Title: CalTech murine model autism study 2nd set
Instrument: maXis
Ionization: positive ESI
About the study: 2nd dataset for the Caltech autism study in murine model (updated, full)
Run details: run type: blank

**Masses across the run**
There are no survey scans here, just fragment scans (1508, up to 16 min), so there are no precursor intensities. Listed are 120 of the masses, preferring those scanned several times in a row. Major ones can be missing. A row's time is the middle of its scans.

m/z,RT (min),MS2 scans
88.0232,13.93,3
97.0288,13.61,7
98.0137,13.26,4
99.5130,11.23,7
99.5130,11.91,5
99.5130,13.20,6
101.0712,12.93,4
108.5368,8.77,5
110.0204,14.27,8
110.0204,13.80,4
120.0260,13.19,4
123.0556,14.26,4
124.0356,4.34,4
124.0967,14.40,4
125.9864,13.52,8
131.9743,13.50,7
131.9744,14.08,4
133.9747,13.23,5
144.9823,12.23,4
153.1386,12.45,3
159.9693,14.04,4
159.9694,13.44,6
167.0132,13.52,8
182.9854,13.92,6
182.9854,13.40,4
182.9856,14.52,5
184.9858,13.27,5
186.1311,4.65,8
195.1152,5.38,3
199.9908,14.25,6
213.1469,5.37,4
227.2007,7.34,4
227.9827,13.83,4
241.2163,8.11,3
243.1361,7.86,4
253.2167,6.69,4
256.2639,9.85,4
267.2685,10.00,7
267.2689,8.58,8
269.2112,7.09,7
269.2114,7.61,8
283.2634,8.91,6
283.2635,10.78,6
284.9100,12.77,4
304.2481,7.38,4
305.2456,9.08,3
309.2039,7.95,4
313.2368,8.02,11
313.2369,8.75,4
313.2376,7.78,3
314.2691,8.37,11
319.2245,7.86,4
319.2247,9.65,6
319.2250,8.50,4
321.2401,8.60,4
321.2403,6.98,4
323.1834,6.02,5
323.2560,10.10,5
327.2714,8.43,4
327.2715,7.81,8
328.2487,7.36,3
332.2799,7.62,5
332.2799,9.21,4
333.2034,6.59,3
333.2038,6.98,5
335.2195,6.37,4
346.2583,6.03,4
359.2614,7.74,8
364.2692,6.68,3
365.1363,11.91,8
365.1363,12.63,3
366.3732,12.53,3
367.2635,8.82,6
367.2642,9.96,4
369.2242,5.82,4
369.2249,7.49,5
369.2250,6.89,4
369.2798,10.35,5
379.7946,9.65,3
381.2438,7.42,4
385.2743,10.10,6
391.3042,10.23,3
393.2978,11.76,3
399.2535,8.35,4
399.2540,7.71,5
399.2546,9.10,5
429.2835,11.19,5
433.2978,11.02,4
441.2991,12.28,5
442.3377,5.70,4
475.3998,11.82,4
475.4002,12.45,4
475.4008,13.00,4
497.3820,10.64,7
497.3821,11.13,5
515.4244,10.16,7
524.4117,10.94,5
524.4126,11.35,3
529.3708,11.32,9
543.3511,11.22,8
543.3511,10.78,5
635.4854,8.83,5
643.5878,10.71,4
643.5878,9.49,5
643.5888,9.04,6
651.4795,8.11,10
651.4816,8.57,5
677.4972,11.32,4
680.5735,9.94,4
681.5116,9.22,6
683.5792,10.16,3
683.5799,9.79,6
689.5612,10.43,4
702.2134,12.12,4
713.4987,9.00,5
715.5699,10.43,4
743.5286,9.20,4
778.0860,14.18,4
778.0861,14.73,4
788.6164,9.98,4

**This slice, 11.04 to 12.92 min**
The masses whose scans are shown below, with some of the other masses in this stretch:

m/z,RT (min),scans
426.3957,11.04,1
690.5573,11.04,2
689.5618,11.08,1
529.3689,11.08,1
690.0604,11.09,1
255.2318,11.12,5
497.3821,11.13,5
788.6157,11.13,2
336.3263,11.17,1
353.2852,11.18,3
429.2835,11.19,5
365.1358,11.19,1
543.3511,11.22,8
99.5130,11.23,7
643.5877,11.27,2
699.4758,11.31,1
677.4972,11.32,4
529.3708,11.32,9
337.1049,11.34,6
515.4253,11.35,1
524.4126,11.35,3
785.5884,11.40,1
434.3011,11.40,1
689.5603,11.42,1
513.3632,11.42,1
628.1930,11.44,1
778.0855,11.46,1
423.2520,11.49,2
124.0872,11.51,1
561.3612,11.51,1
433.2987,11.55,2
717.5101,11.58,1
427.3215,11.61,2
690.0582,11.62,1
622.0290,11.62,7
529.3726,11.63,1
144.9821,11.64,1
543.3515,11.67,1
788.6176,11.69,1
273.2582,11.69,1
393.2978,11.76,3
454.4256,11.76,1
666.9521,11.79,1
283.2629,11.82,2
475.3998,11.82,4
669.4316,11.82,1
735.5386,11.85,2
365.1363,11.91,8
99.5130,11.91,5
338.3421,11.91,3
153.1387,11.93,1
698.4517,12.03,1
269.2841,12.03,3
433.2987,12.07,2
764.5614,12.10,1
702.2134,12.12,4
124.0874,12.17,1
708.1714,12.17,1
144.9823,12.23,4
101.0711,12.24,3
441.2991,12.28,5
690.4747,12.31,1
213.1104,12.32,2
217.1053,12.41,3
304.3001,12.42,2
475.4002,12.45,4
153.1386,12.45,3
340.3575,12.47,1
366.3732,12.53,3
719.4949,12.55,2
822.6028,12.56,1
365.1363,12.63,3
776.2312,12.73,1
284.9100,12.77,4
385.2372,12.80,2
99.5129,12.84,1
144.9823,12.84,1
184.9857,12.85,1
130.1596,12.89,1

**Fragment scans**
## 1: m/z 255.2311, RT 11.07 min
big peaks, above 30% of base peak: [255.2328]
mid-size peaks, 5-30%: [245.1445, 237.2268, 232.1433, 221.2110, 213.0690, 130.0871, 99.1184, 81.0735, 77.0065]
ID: Ion formula probably C16H31O2+. A better scan would help confirm this.

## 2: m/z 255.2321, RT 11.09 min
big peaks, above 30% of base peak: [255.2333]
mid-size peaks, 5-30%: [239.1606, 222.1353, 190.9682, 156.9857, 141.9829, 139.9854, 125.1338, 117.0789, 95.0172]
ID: Ion formula probably C16H31O2+.

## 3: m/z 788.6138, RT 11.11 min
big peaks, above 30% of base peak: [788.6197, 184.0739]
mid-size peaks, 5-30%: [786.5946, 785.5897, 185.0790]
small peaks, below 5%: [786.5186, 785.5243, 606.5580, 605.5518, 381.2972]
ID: Fragments are those of a phosphatidylcholine. Mass fits PC 36:1, C44H86NO8P, as [M+H]+.
Peak formulas, by exact mass:
- 184.0739 = C5H15NO4P+
- 788.6197 = C44H87NO8P+ (precursor)

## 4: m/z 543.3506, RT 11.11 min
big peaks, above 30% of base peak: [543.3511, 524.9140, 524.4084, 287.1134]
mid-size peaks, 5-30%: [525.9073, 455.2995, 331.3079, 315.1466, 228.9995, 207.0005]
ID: No confident match or formula.

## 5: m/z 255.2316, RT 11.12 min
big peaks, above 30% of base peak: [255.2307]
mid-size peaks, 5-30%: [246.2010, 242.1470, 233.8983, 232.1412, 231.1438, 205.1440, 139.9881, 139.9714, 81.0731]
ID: Unassigned.

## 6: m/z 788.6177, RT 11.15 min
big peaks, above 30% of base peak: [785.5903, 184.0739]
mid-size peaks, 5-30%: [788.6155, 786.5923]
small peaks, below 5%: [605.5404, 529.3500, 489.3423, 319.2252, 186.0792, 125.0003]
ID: PC 36:1, C44H86NO8P, [M+H]+; phosphatidylcholine by its class-specific fragments.
Peak formulas, by exact mass:
- 125.0003 = C2H6O4P+
- 184.0739 = C5H15NO4P+
- 788.6155 = C44H87NO8P+ (precursor)

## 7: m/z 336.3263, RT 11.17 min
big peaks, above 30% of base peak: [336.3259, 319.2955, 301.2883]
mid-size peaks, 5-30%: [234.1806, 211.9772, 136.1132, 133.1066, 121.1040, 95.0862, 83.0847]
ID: Precursor loses H2O + NH3 to 301.2883. Fragments with one fitting formula: 136.1132 C9H14N+, 95.0862 C7H11+, 83.0847 C6H11+.

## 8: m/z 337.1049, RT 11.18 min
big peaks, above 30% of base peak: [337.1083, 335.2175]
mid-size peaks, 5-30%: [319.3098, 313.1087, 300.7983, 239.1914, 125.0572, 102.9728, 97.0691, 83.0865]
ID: Fragments with one fitting formula: 83.0865 C6H11+.

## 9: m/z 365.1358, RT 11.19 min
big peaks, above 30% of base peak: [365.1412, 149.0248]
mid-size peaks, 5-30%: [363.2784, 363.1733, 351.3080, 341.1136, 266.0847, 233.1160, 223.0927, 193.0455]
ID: Not annotated.

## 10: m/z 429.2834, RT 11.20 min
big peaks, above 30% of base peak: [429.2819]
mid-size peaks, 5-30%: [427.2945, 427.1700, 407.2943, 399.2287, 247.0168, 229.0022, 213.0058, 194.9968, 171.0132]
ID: No annotation.

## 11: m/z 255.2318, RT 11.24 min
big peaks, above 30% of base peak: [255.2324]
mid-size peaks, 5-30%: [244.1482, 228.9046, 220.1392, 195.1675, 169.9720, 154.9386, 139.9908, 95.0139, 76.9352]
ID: Ion formula probably C16H31O2+.

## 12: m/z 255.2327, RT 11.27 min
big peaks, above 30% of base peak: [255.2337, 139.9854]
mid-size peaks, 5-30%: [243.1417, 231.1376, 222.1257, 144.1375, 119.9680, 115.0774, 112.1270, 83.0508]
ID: Ion formula probably C16H31O2+. Some main peaks are unassigned, so the spectrum may be mixed.

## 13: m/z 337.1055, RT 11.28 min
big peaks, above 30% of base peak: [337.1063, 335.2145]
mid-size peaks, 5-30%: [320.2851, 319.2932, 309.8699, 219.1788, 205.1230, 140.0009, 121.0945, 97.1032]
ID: Unknown.

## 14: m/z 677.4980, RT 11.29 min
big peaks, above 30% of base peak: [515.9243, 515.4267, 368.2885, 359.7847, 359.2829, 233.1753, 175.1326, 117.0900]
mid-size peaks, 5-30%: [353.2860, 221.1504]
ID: Unknown.

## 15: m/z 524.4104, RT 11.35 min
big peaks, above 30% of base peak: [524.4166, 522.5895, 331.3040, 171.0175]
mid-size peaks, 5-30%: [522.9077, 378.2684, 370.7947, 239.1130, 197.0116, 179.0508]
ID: Unknown.

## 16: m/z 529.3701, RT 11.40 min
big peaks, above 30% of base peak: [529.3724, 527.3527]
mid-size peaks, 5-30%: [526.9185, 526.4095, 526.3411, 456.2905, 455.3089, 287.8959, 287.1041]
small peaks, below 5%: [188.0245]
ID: Unassigned.

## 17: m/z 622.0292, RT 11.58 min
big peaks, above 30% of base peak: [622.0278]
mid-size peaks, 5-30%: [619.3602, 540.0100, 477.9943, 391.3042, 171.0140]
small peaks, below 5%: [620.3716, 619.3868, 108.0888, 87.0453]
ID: Fragments with one fitting formula: 87.0453 C4H7O2+.

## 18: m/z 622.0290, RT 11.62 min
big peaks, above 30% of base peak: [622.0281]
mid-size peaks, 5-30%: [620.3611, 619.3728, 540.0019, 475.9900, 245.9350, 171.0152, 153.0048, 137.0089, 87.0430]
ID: Fragments with one fitting formula: 87.0430 C4H7O2+.

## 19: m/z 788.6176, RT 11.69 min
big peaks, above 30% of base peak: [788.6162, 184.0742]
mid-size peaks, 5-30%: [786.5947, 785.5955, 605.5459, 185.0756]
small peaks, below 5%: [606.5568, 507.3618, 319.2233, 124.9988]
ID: Fragments are those of a phosphatidylcholine. Mass fits PC 36:1, C44H86NO8P, as [M+H]+.
Peak formulas, by exact mass:
- 184.0742 = C5H15NO4P+
- 788.6162 = C44H87NO8P+ (precursor)

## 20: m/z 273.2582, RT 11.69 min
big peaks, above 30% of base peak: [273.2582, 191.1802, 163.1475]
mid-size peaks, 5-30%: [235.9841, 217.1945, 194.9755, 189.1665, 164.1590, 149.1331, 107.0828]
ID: The ion is C20H33+.

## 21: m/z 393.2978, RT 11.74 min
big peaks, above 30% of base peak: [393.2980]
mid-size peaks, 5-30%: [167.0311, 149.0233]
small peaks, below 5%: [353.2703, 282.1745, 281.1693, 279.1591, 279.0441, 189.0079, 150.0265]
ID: Ion formula probably C22H42NaO4+. This spectrum alone may not be enough to confirm it.

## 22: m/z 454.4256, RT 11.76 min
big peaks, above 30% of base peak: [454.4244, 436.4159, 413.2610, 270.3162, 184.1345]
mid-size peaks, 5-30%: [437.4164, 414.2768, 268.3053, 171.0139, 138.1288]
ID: The ion is C28H56NO3+. (p = 0.94).
Peak formulas, by exact mass:
- 138.1288 = C9H16N+
- 184.1345 = C10H18NO2+
- 270.3162 = C18H40N+
- 436.4159 = C28H54NO2+ (H2O lost)
- 454.4244 = C28H56NO3+ (precursor)

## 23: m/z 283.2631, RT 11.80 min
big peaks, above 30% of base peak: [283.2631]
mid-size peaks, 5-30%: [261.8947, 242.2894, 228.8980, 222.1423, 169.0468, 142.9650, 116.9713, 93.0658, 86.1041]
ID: Ion formula probably C18H35O2+.

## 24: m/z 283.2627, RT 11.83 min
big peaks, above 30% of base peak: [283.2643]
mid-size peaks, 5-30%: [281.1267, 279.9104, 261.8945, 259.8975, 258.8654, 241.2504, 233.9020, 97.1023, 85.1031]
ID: Fragments with one fitting formula: 97.1023 C7H13+.

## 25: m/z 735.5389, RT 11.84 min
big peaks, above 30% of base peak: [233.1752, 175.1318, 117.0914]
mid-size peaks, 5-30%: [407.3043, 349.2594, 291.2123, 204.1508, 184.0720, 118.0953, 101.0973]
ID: Fragments with one fitting formula: 101.0973 C6H13O+.

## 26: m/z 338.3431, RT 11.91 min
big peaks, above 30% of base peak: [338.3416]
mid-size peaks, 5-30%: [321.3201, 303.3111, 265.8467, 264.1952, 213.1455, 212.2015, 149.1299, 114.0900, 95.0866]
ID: Ion formula probably C22H44NO+.

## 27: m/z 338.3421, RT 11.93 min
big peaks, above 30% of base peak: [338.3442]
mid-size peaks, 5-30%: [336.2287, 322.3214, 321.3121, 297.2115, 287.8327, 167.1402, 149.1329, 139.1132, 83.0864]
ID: Ion formula probably C22H44NO+.

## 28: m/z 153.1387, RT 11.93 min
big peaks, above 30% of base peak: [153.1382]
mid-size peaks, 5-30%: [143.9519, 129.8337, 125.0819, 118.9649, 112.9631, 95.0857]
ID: Ion formula probably C9H17N2+.

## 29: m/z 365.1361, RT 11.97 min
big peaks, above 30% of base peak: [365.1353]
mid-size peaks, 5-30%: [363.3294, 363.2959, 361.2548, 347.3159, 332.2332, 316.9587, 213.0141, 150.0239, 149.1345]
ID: Ion formula probably C20H22NaO5+.

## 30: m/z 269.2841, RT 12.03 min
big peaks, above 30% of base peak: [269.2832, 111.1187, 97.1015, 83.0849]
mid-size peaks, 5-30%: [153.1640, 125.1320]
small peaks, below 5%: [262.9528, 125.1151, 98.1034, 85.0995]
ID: C18H37O+; most likely C18H36O as [M+H]+. No structure assigned. A better scan would help confirm this. (p = 0.83).
Peak formulas, by exact mass:
- 83.0849 = C6H11+
- 97.1015 = C7H13+
- 125.1320 = C9H17+
- 153.1640 = C11H21+
- 269.2832 = C18H37O+ (precursor)

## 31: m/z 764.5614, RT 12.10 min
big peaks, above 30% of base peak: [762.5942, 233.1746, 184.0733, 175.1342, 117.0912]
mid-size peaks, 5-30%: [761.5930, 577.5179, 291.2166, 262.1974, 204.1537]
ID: Lipid: PC O-36:6 (C44H78NO7P, [M+H]+).
Peak formulas, by exact mass:
- 117.0912 = C6H13O2+
- 175.1342 = C9H19O3+
- 184.0733 = C5H15NO4P+
- 233.1746 = C12H25O4+
- 577.5179 = C37H69O4+

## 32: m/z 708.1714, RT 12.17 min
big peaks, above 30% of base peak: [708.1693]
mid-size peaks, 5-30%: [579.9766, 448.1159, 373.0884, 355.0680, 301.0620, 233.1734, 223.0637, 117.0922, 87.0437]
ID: Fragments with one fitting formula: 117.0922 C6H13O2+, 87.0437 C4H7O2+.

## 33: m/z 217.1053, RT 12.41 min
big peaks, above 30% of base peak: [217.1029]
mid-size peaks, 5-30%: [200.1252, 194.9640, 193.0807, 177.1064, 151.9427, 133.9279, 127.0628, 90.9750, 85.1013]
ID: Fragments with one fitting formula: 85.1013 C6H13+.

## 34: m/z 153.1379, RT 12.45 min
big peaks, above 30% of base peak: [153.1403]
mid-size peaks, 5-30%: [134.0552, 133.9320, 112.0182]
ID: Ion formula probably C9H17N2+. A better scan would help confirm this.

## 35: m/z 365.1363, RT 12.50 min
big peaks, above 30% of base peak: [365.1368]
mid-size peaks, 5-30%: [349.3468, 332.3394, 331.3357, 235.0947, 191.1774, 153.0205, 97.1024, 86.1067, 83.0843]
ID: Fragments with one fitting formula: 97.1024 C7H13+.

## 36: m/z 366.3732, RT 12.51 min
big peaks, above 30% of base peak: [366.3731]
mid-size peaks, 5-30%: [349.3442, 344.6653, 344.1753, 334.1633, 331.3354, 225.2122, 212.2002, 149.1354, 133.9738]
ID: Ion formula probably C24H48NO+.

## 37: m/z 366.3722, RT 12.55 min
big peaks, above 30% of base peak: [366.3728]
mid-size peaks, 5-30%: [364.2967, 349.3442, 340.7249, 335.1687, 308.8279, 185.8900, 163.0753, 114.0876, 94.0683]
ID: Ion formula probably C24H48NO+. A better scan would help confirm this.

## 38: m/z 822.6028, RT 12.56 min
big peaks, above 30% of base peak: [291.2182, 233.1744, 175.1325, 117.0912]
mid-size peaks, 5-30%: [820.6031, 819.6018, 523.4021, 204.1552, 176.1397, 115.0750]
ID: Ion formula probably C47H85NO8P+. (p = 0.57).
Peak formulas, by exact mass:
- 115.0750 = C6H11O2+
- 117.0912 = C6H13O2+
- 175.1325 = C9H19O3+
- 233.1744 = C12H25O4+
- 291.2182 = C15H31O5+

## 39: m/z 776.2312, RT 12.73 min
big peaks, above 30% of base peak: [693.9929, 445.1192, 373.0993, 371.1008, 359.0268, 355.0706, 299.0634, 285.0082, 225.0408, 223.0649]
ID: Likely siloxane background ion. A better scan would help confirm this. (p = 0.93)

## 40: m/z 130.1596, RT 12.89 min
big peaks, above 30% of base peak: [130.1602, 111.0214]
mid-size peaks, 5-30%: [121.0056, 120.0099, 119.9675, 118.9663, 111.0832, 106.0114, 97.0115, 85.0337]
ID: Ion formula probably C8H20N+. A better scan would help confirm this.

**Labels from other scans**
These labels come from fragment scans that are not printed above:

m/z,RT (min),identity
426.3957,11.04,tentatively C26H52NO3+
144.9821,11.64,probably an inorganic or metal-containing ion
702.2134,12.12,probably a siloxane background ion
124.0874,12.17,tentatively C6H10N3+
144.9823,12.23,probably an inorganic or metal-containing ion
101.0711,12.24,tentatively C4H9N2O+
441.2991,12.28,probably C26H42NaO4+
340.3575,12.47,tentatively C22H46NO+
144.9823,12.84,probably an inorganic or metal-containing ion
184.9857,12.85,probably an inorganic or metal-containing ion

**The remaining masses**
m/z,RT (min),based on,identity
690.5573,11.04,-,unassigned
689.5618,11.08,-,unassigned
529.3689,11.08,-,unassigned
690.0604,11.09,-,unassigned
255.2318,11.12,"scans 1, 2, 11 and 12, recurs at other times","tentatively C16H31O2+ (perhaps background, or a peak's tail)"
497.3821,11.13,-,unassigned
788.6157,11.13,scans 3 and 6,"PC 36:1, C44H86NO8P [M+H]+"
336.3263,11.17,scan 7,unassigned
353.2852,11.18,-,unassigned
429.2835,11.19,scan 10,unassigned
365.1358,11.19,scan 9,unassigned
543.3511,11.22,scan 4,unassigned
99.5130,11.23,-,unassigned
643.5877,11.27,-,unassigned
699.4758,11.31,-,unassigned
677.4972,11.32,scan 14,unassigned
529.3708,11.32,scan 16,unassigned
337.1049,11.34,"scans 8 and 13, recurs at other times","unassigned (perhaps background, or a peak's tail)"
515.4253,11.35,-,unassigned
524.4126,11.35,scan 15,unassigned
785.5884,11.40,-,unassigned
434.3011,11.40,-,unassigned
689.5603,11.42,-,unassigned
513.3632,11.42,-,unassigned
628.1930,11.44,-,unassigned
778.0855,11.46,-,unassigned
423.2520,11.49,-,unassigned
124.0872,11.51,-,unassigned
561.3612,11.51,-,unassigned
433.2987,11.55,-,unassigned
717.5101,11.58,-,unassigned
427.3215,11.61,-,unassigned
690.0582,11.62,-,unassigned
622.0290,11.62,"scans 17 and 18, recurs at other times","unassigned (perhaps background, or a peak's tail)"
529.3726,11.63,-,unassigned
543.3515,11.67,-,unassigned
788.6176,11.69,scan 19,"PC 36:1, C44H86NO8P [M+H]+"
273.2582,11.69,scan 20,probably C20H33+
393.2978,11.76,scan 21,tentatively C22H42NaO4+
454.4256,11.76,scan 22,C28H56NO3+
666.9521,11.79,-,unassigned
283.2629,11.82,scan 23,tentatively C18H35O2+
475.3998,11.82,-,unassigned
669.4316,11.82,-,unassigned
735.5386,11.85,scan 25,unassigned
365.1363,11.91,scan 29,tentatively C20H22NaO5+
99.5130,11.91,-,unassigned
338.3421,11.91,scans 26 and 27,tentatively C22H44NO+
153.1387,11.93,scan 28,tentatively C9H17N2+
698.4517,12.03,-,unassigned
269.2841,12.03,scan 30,probably C18H36O [M+H]+
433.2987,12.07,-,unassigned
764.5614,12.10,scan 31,"PC O-36:6, C44H78NO7P [M+H]+"
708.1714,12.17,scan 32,unassigned
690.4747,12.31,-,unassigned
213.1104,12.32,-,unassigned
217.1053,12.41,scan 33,unassigned
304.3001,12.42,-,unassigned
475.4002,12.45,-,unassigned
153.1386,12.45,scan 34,tentatively C9H17N2+
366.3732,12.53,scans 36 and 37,tentatively C24H48NO+
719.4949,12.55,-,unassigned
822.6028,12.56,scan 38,tentatively C47H85NO8P+
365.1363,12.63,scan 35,unassigned
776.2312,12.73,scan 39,probably a siloxane background ion
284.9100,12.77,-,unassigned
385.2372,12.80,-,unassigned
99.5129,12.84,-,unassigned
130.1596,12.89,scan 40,tentatively C8H20N+